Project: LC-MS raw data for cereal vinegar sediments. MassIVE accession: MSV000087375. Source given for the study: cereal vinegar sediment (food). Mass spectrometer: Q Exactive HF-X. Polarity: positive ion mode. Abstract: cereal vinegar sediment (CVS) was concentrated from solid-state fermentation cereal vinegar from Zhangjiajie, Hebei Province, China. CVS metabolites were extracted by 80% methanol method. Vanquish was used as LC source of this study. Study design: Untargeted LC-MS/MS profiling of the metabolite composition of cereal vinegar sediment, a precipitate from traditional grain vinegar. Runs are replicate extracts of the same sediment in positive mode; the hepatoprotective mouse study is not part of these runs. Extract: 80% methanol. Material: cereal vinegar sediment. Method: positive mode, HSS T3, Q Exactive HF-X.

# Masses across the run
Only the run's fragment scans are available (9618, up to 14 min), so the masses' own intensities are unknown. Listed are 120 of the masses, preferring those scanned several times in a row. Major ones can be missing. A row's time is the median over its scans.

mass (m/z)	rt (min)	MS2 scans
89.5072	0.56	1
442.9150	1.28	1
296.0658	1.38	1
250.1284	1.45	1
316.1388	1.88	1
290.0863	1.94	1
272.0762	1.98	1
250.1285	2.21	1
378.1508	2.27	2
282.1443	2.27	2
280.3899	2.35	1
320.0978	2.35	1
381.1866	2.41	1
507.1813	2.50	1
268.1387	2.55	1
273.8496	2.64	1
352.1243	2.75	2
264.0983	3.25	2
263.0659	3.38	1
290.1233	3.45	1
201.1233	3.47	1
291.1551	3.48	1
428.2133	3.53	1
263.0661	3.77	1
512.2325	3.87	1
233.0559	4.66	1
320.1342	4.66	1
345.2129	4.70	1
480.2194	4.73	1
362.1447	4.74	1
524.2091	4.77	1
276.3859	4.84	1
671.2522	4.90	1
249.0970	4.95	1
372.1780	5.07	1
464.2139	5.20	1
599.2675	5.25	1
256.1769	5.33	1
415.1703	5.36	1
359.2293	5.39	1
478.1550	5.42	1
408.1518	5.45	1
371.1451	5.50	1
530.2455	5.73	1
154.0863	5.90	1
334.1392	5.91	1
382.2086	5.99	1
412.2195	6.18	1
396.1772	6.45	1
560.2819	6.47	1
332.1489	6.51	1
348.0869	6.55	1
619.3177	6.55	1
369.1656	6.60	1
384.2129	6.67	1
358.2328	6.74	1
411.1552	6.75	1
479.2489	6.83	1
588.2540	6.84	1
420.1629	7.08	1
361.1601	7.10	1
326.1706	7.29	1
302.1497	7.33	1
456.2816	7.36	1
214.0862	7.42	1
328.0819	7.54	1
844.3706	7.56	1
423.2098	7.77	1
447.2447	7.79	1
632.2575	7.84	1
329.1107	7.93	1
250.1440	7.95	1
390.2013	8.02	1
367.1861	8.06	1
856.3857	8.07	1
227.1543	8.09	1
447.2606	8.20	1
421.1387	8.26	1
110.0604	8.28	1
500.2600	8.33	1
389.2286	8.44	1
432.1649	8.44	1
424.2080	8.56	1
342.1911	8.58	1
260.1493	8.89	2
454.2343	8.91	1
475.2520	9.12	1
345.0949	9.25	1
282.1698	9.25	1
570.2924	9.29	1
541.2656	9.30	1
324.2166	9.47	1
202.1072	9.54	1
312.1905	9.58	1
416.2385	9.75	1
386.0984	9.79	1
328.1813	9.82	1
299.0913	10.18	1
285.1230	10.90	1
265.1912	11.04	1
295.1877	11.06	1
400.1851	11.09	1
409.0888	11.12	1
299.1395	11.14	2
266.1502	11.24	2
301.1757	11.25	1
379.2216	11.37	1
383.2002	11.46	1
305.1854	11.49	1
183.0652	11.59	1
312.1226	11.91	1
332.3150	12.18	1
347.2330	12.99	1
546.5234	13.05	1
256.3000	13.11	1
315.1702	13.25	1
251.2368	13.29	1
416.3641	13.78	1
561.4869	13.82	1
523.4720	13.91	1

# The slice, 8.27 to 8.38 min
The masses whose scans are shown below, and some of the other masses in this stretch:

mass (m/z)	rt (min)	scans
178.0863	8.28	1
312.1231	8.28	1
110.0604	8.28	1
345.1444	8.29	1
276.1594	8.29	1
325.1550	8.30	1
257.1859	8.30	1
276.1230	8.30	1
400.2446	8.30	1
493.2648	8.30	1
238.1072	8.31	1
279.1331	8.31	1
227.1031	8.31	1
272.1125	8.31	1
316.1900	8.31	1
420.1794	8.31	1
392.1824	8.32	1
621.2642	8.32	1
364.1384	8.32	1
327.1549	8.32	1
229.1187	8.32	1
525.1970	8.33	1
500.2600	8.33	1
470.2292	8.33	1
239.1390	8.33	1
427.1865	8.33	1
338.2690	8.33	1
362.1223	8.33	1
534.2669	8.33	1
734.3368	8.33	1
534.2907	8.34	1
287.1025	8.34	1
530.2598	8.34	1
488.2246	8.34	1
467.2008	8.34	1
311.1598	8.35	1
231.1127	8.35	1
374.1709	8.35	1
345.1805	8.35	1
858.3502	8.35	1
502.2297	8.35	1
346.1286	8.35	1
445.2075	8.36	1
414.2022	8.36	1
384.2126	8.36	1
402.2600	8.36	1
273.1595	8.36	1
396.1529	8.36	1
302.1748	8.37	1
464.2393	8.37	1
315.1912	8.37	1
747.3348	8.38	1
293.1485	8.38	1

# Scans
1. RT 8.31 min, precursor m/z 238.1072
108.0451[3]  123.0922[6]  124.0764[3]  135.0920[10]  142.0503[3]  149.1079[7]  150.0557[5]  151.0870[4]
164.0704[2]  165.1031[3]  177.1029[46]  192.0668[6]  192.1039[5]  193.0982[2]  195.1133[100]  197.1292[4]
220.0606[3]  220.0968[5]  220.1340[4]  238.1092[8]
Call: Best ion formula, uncertain: C12H16NO4+. A better scan would help confirm this. Much of the strong signal is not assigned to this ion.

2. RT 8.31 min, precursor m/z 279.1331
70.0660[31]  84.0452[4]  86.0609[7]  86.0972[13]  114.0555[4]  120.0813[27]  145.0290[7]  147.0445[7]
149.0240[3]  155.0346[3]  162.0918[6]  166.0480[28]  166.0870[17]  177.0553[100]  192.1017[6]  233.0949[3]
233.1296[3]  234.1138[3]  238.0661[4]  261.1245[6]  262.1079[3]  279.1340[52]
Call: Best ion formula, uncertain: C14H19N2O4+. Another ion of the same compound would help confirm this. Confidence 0.52.
Peak formulas, by exact mass:
m/z 70.0660 C4H8N+
m/z 86.0609 C4H8NO+
m/z 86.0972 C5H12N+
m/z 120.0813 C8H10N+
m/z 145.0290 C9H5O2+
m/z 147.0445 C9H7O2+
m/z 162.0918 C10H12NO+
m/z 166.0870 C9H12NO2+
m/z 177.0553 C10H9O3+
m/z 261.1245 C14H17N2O3+ (loss of H2O)
m/z 279.1340 C14H19N2O4+ (precursor)

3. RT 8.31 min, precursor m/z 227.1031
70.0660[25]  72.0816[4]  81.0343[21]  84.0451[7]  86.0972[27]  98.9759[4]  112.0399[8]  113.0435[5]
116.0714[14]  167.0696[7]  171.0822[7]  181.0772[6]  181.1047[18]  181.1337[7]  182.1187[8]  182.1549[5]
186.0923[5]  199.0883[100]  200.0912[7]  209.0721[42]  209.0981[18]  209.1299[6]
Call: Best ion formula, uncertain: C10H15N2O4+. This spectrum alone may not be enough to confirm it.

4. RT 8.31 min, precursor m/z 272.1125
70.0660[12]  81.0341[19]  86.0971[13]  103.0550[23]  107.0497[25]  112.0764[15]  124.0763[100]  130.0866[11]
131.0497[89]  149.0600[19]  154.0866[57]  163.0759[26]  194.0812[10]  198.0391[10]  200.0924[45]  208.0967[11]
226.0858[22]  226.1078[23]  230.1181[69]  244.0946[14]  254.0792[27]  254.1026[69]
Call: C12H18NO6+; most likely C12H17NO6 as [M+H]+. No structure assigned. Confidence 0.82.
Peak formulas, by exact mass:
m/z 70.0660 C4H8N+
m/z 81.0341 C5H5O+
m/z 86.0971 C5H12N+
m/z 103.0550 C8H7+
m/z 107.0497 C7H7O+
m/z 112.0764 C6H10NO+
m/z 124.0763 C7H10NO+
m/z 130.0866 C6H12NO2+
m/z 131.0497 C9H7O+
m/z 149.0600 C9H9O2+
m/z 154.0866 C8H12NO2+
m/z 163.0759 C10H11O2+
m/z 194.0812 C10H12NO3+ (loss of C2H6O3)
m/z 200.0924 C9H14NO4+ (loss of C3H4O2)
m/z 226.1078 C11H16NO4+ (loss of CH2O2)
m/z 244.0946 C11H16O6+•
m/z 254.0792 C12H14O6+•
m/z 254.1026 C12H16NO5+ (loss of H2O)

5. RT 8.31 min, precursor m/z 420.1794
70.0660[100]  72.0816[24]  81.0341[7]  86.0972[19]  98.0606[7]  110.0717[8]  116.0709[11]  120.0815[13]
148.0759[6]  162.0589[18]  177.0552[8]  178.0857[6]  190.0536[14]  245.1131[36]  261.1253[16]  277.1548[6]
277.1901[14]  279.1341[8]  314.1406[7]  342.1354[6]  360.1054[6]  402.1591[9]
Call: By mass alone: 120.0815 C8H10N+, 116.0709 C5H10NO2+, 110.0717 C5H8N3+, 98.0606 C5H8NO+, 86.0972 C5H12N+, 81.0341 C5H5O+, 72.0816 C4H10N+, 70.0660 C4H8N+.

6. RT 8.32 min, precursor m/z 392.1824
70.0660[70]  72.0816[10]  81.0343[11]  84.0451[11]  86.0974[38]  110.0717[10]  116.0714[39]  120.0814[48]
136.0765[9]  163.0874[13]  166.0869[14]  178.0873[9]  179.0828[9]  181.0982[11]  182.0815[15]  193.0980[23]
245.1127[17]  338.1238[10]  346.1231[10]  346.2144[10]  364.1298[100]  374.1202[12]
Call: By mass alone: 136.0765 C8H10NO+, 120.0814 C8H10N+, 116.0714 C5H10NO2+, 110.0717 C5H8N3+, 86.0974 C5H12N+, 84.0451 C4H6NO+, 81.0343 C5H5O+, 72.0816 C4H10N+, 70.0660 C4H8N+.

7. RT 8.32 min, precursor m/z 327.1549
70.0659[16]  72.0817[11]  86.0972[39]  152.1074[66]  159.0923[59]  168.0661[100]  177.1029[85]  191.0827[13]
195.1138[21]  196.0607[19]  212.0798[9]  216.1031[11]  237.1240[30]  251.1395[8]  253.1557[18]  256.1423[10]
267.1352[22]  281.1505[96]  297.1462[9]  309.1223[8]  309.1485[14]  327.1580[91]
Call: C15H23N2O6+; most likely C15H22N2O6 as [M+H]+. No structure assigned. Confidence 0.86.
Peak formulas, by exact mass:
m/z 70.0659 C4H8N+
m/z 72.0817 C4H10N+
m/z 86.0972 C5H12N+
m/z 152.1074 C9H14NO+
m/z 159.0923 C10H11N2+
m/z 168.0661 C8H10NO3+
m/z 177.1029 C10H13N2O+
m/z 191.0827 C10H11N2O2+
m/z 195.1138 C10H15N2O2+
m/z 196.0607 C9H10NO4+
m/z 216.1031 C13H14NO2+
m/z 237.1240 C12H17N2O3+ (loss of C3H6O3)
m/z 251.1395 C13H19N2O3+ (loss of C2H4O3)
m/z 253.1557 C13H21N2O3+ (loss of C2H2O3)
m/z 267.1352 C13H19N2O4+ (loss of C2H4O2)
m/z 281.1505 C14H21N2O4+ (loss of CH2O2)
m/z 297.1462 C14H21N2O5+ (loss of CH2O)
m/z 327.1580 C15H23N2O6+ (precursor)

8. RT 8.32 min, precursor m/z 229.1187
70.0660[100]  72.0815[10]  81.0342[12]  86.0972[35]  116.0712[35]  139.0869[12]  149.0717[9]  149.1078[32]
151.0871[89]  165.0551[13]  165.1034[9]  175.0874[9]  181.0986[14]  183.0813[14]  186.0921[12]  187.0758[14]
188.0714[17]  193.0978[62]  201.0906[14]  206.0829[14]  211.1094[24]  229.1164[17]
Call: The ion is C10H17N2O4+. Confidence 1.00.
Peak formulas, by exact mass:
m/z 70.0660 C4H8N+
m/z 72.0815 C4H10N+
m/z 81.0342 C5H5O+
m/z 86.0972 C5H12N+
m/z 116.0712 C5H10NO2+
m/z 139.0869 C7H11N2O+ (loss of C3H6O3)
m/z 149.0717 C8H9N2O+
m/z 149.1078 C9H13N2+ (loss of CH4O4)
m/z 151.0871 C8H11N2O+ (loss of C2H6O3)
m/z 165.0551 C9H9O3+
m/z 165.1034 C9H13N2O+ (loss of CH2O2 + H2O)
m/z 175.0874 C10H11N2O+ (loss of 3 H2O)
m/z 181.0986 C9H13N2O2+ (loss of CH4O2)
m/z 193.0978 C10H13N2O2+ (loss of 2 H2O)
m/z 211.1094 C10H15N2O3+ (loss of H2O)

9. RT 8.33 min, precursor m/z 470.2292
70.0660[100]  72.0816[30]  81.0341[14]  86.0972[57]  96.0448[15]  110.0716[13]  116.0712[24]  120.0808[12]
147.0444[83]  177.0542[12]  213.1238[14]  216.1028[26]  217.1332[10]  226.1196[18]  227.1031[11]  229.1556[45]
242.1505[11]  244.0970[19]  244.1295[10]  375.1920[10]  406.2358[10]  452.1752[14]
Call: By mass alone: 120.0808 C8H10N+, 116.0712 C5H10NO2+, 110.0716 C5H8N3+, 96.0448 C5H6NO+, 86.0972 C5H12N+, 81.0341 C5H5O+, 72.0816 C4H10N+, 70.0660 C4H8N+. Ranked ion formulas (unconfirmed): C25H32N3O6+ 0.11.

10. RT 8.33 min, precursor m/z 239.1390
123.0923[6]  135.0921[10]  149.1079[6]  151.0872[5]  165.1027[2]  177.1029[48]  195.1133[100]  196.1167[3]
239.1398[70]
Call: C12H19N2O3+; most likely C12H18N2O3 as [M+H]+. No structure assigned. Confidence 0.84.
Peak formulas, by exact mass:
m/z 123.0923 C7H11N2+
m/z 135.0921 C8H11N2+
m/z 149.1079 C9H13N2+ (loss of C3H6O3)
m/z 151.0872 C8H11N2O+ (loss of C4H8O2)
m/z 177.1029 C10H13N2O+ (loss of C2H6O2)
m/z 195.1133 C10H15N2O2+ (loss of C2H4O)
m/z 239.1398 C12H19N2O3+ (precursor)

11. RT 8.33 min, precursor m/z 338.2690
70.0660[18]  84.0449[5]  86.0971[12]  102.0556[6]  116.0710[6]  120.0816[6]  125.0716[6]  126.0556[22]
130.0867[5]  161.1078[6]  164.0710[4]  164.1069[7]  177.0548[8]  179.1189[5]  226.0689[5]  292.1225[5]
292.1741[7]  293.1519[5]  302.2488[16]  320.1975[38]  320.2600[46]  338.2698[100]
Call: The ion is C20H36NO3+. Confidence 0.99.
Peak formulas, by exact mass:
m/z 70.0660 C4H8N+
m/z 84.0449 C4H6NO+
m/z 86.0971 C5H12N+
m/z 102.0556 C4H8NO2+
m/z 116.0710 C5H10NO2+
m/z 120.0816 C8H10N+
m/z 126.0556 C6H8NO2+
m/z 130.0867 C6H12NO2+
m/z 164.0710 C9H10NO2+
m/z 164.1069 C10H14NO+
m/z 302.2488 C20H32NO+ (loss of 2 H2O)
m/z 320.2600 C20H34NO2+ (loss of H2O)
m/z 338.2698 C20H36NO3+ (precursor)

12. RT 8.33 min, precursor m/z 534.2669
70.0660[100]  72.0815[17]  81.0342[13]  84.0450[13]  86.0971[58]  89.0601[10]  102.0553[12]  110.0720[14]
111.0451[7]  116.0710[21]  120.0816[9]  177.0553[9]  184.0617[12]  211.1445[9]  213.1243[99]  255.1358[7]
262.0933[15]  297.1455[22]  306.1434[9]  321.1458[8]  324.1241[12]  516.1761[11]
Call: By mass alone: 120.0816 C8H10N+, 116.0710 C5H10NO2+, 111.0451 C6H7O2+, 110.0720 C5H8N3+, 102.0553 C4H8NO2+, 89.0601 C4H9O2+, 86.0971 C5H12N+, 84.0450 C4H6NO+, 81.0342 C5H5O+, 72.0815 C4H10N+, 70.0660 C4H8N+.

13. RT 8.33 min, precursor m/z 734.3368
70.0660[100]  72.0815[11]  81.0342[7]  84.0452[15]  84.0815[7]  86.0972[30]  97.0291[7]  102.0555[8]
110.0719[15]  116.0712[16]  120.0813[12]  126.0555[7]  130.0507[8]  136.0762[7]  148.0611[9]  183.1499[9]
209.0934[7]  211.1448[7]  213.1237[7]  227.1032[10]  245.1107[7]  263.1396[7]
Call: By mass alone: 148.0611 C5H10NO4+, 136.0762 C8H10NO+, 130.0507 C5H8NO3+, 126.0555 C6H8NO2+, 120.0813 C8H10N+, 116.0712 C5H10NO2+, 110.0719 C5H8N3+, 102.0555 C4H8NO2+, 97.0291 C5H5O2+, 86.0972 C5H12N+, 84.0815 C5H10N+, 84.0452 C4H6NO+, 81.0342 C5H5O+, 72.0815 C4H10N+, 70.0660 C4H8N+.

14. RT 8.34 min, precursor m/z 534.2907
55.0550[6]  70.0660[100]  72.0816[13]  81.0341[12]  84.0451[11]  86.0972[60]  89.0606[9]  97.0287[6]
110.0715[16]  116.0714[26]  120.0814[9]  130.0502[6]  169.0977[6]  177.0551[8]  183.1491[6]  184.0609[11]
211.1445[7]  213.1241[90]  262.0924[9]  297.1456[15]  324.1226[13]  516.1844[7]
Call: Best ion formula, uncertain: C26H40N5O7+. Confidence 0.60.
Peak formulas, by exact mass:
m/z 55.0550 C4H7+
m/z 70.0660 C4H8N+
m/z 72.0816 C4H10N+
m/z 81.0341 C5H5O+
m/z 84.0451 C4H6NO+
m/z 86.0972 C5H12N+
m/z 97.0287 C5H5O2+
m/z 110.0715 C5H8N3+
m/z 116.0714 C5H10NO2+
m/z 120.0814 C8H10N+
m/z 130.0502 C5H8NO3+
m/z 169.0977 C8H13N2O2+
m/z 177.0551 C10H9O3+
m/z 184.0609 C8H10NO4+
m/z 211.1445 C11H19N2O2+
m/z 213.1241 C10H17N2O3+
m/z 262.0924 C10H16NO7+
m/z 297.1456 C14H21N2O5+
m/z 324.1226 C16H20O7+•

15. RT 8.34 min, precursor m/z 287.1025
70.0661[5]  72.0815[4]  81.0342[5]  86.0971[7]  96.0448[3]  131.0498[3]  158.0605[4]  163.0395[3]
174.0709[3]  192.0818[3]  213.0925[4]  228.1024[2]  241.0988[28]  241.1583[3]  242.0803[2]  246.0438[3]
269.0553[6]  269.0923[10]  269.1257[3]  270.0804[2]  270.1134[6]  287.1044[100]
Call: The ion is C15H15N2O4+. Confidence 0.99.
Peak formulas, by exact mass:
m/z 70.0661 C4H8N+
m/z 81.0342 C5H5O+
m/z 96.0448 C5H6NO+
m/z 131.0498 C9H7O+
m/z 158.0605 C10H8NO+
m/z 163.0395 C9H7O3+
m/z 192.0818 C14H10N+ (loss of CH5NO4)
m/z 213.0925 C14H13O2+ (loss of CH2N2O2)
m/z 228.1024 C14H14NO2+ (loss of CHNO2)
m/z 241.0988 C14H13N2O2+ (loss of CH2O2)
m/z 269.0923 C15H13N2O3+ (loss of H2O)
m/z 287.1044 C15H15N2O4+ (precursor)

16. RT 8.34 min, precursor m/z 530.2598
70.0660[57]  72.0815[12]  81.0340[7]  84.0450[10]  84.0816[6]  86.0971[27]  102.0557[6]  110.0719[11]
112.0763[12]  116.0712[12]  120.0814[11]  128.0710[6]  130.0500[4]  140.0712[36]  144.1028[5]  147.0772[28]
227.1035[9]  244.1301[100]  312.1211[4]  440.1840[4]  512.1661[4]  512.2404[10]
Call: By mass alone: 147.0772 C5H11N2O3+, 140.0712 C7H10NO2+, 128.0710 C6H10NO2+, 120.0814 C8H10N+, 116.0712 C5H10NO2+, 112.0763 C6H10NO+, 110.0719 C5H8N3+, 102.0557 C4H8NO2+, 86.0971 C5H12N+, 84.0816 C5H10N+, 84.0450 C4H6NO+, 81.0340 C5H5O+, 72.0815 C4H10N+, 70.0660 C4H8N+.

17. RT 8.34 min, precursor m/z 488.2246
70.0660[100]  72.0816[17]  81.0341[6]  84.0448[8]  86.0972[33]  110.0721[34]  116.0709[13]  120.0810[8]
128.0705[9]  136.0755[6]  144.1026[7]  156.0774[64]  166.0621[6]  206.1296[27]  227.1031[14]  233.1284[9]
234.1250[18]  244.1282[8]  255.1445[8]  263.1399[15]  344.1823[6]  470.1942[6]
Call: Best ion formula, uncertain: C22H30N7O6+. This spectrum alone may not be enough to confirm it. Confidence 0.51.
Peak formulas, by exact mass:
m/z 70.0660 C4H8N+
m/z 72.0816 C4H10N+
m/z 81.0341 C5H5O+
m/z 84.0448 C4H6NO+
m/z 86.0972 C5H12N+
m/z 110.0721 C5H8N3+
m/z 116.0709 C5H10NO2+
m/z 120.0810 C8H10N+
m/z 128.0705 C6H10NO2+
m/z 136.0755 C8H10NO+
m/z 144.1026 C7H14NO2+
m/z 156.0774 C6H10N3O2+
m/z 166.0621 C7H8N3O2+
m/z 206.1296 C11H16N3O+
m/z 227.1031 C10H15N2O4+
m/z 234.1250 C12H16N3O2+
m/z 263.1399 C14H19N2O3+
m/z 344.1823 C15H26N3O6+

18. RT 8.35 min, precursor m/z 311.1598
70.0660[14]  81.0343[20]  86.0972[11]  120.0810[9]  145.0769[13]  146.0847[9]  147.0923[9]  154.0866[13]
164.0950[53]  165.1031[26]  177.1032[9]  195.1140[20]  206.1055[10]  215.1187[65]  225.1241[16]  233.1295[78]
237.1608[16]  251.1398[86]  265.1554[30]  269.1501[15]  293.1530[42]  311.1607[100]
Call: C15H23N2O5+; most likely C15H22N2O5 as [M+H]+. No structure assigned. Confidence 0.85.
Peak formulas, by exact mass:
m/z 70.0660 C4H8N+
m/z 81.0343 C5H5O+
m/z 86.0972 C5H12N+
m/z 120.0810 C8H10N+
m/z 145.0769 C9H9N2+
m/z 146.0847 C9H10N2+•
m/z 147.0923 C9H11N2+
m/z 154.0866 C8H12NO2+
m/z 164.0950 C9H12N2O+•
m/z 165.1031 C9H13N2O+
m/z 177.1032 C10H13N2O+
m/z 195.1140 C10H15N2O2+
m/z 206.1055 C11H14N2O2+•
m/z 215.1187 C13H15N2O+
m/z 225.1241 C11H17N2O3+ (loss of C4H6O2)
m/z 233.1295 C13H17N2O2+ (loss of C2H6O3)
m/z 237.1608 C13H21N2O2+ (loss of C2H2O3)
m/z 251.1398 C13H19N2O3+ (loss of C2H4O2)
m/z 265.1554 C14H21N2O3+ (loss of CH2O2)
m/z 269.1501 C13H21N2O4+ (loss of C2H2O)
m/z 311.1607 C15H23N2O5+ (precursor)

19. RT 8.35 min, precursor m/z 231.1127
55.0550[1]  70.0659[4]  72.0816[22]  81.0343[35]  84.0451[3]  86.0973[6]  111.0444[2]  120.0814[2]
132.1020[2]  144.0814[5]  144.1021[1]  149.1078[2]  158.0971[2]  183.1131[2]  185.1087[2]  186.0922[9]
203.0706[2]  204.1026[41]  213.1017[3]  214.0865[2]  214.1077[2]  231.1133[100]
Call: The ion is C13H15N2O2+. Confidence 0.99.
Peak formulas, by exact mass:
m/z 70.0659 C4H8N+
m/z 72.0816 C4H10N+
m/z 81.0343 C5H5O+
m/z 84.0451 C4H6NO+
m/z 120.0814 C8H10N+
m/z 144.0814 C10H10N+ (loss of C3H5NO2)
m/z 149.1078 C9H13N2+ (loss of C4H2O2)
m/z 158.0971 C11H12N+ (loss of C2H3NO2)
m/z 185.1087 C12H13N2+ (loss of CH2O2)
m/z 186.0922 C12H12NO+ (loss of CH3NO)
m/z 204.1026 C12H14NO2+ (loss of HCN)
m/z 214.0865 C13H12NO2+ (loss of NH3)
m/z 231.1133 C13H15N2O2+ (precursor)

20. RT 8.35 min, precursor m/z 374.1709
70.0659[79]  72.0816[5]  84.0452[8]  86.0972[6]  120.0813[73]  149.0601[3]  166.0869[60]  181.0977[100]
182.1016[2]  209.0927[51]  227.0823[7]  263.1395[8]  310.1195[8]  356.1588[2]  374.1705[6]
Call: C19H24N3O5+; most likely C19H23N3O5 as [M+H]+. No structure assigned. Confidence 0.73.
Structure candidates for C19H23N3O5 [M+H]+, most likely first:
O=C1CCC(C(=O)N2CCCC2C(=O)NC(Cc2ccccc2)C(=O)O)N1 (in silico), p=0.12
O=C1CCC(C(=O)NC(Cc2ccccc2)C(=O)N2CCCC2C(=O)O)N1, p=0.05
other, p=0.83
Peak formulas, by exact mass:
m/z 70.0659 C4H8N+
m/z 72.0816 C4H10N+
m/z 84.0452 C4H6NO+
m/z 86.0972 C5H12N+
m/z 120.0813 C8H10N+
m/z 166.0869 C9H12NO2+
m/z 181.0977 C9H13N2O2+
m/z 209.0927 C10H13N2O3+
m/z 227.0823 C13H11N2O2+
m/z 263.1395 C14H19N2O3+
m/z 310.1195 C17H16N3O3+
m/z 374.1705 C19H24N3O5+ (precursor)

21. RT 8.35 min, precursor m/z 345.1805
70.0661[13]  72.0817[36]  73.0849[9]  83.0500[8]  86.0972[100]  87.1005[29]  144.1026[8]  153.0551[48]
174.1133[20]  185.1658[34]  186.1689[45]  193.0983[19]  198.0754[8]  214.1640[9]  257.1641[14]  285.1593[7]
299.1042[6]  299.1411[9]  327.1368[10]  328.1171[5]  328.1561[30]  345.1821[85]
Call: C19H25N2O4+; most likely C19H24N2O4 as [M+H]+. No structure assigned. Confidence 0.82.
Peak formulas, by exact mass:
m/z 70.0661 C4H8N+
m/z 72.0817 C4H10N+
m/z 83.0500 C5H7O+
m/z 86.0972 C5H12N+
m/z 144.1026 C7H14NO2+
m/z 153.0551 C8H9O3+
m/z 174.1133 C8H16NO3+
m/z 193.0983 C10H13N2O2+
m/z 299.1411 C17H19N2O3+ (loss of C2H6O)
m/z 328.1561 C19H22NO4+ (loss of NH3)
m/z 345.1821 C19H25N2O4+ (precursor)

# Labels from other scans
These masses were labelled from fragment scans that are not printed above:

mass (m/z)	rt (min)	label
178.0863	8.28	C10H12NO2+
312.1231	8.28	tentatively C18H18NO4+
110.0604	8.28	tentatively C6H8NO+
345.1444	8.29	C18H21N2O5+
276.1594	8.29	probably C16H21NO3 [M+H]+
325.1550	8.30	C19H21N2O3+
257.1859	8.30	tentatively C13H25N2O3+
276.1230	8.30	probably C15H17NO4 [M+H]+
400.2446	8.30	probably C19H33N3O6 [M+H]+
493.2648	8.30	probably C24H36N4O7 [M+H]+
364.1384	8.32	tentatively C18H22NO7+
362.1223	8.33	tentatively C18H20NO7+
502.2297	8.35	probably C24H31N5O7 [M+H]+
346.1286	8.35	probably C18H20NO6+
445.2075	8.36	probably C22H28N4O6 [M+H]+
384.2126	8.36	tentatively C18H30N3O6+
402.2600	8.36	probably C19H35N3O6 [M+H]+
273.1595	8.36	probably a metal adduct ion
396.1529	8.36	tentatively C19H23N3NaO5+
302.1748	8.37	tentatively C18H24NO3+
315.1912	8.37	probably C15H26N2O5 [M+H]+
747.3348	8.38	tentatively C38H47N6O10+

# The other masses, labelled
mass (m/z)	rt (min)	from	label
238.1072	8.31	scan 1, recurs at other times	tentatively C12H16NO4+ (the spectrum may be mixed) (perhaps background, or a peak's tail)
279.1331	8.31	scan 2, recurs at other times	tentatively C14H19N2O4+ (perhaps background, or a peak's tail)
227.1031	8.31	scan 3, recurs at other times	tentatively C10H15N2O4+ (perhaps background, or a peak's tail)
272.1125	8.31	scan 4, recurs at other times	probably C12H17NO6 [M+H]+ (perhaps background, or a peak's tail)
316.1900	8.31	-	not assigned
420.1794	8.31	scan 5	not assigned
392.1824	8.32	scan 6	not assigned
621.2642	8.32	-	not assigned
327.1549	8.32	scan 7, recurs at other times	probably C15H22N2O6 [M+H]+ (perhaps background, or a peak's tail)
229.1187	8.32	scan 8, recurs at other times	C10H17N2O4+ (perhaps background, or a peak's tail)
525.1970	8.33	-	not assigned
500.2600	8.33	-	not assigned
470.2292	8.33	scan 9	not assigned
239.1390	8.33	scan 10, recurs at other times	probably C12H18N2O3 [M+H]+ (perhaps background, or a peak's tail)
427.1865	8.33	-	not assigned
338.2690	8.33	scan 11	C20H36NO3+
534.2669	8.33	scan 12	not assigned
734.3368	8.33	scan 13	not assigned
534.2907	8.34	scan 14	tentatively C26H40N5O7+
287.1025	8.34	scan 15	C15H15N2O4+
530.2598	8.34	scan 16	not assigned
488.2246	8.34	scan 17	tentatively C22H30N7O6+
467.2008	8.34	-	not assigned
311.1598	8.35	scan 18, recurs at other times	probably C15H22N2O5 [M+H]+ (perhaps background, or a peak's tail)
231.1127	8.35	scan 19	C13H15N2O2+
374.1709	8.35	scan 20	probably C19H23N3O5 [M+H]+
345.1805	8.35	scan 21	probably C19H24N2O4 [M+H]+
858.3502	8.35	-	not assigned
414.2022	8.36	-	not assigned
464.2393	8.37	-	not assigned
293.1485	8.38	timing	probably [M+NH4]+ of the molecule that gives 276.1230 (C15H17NO4)

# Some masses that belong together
- At 8.30 min, 2 masses probably come from one molecule, C15H17NO4: 276.1230 [M+H]+ and 293.1485 [M+NH4]+.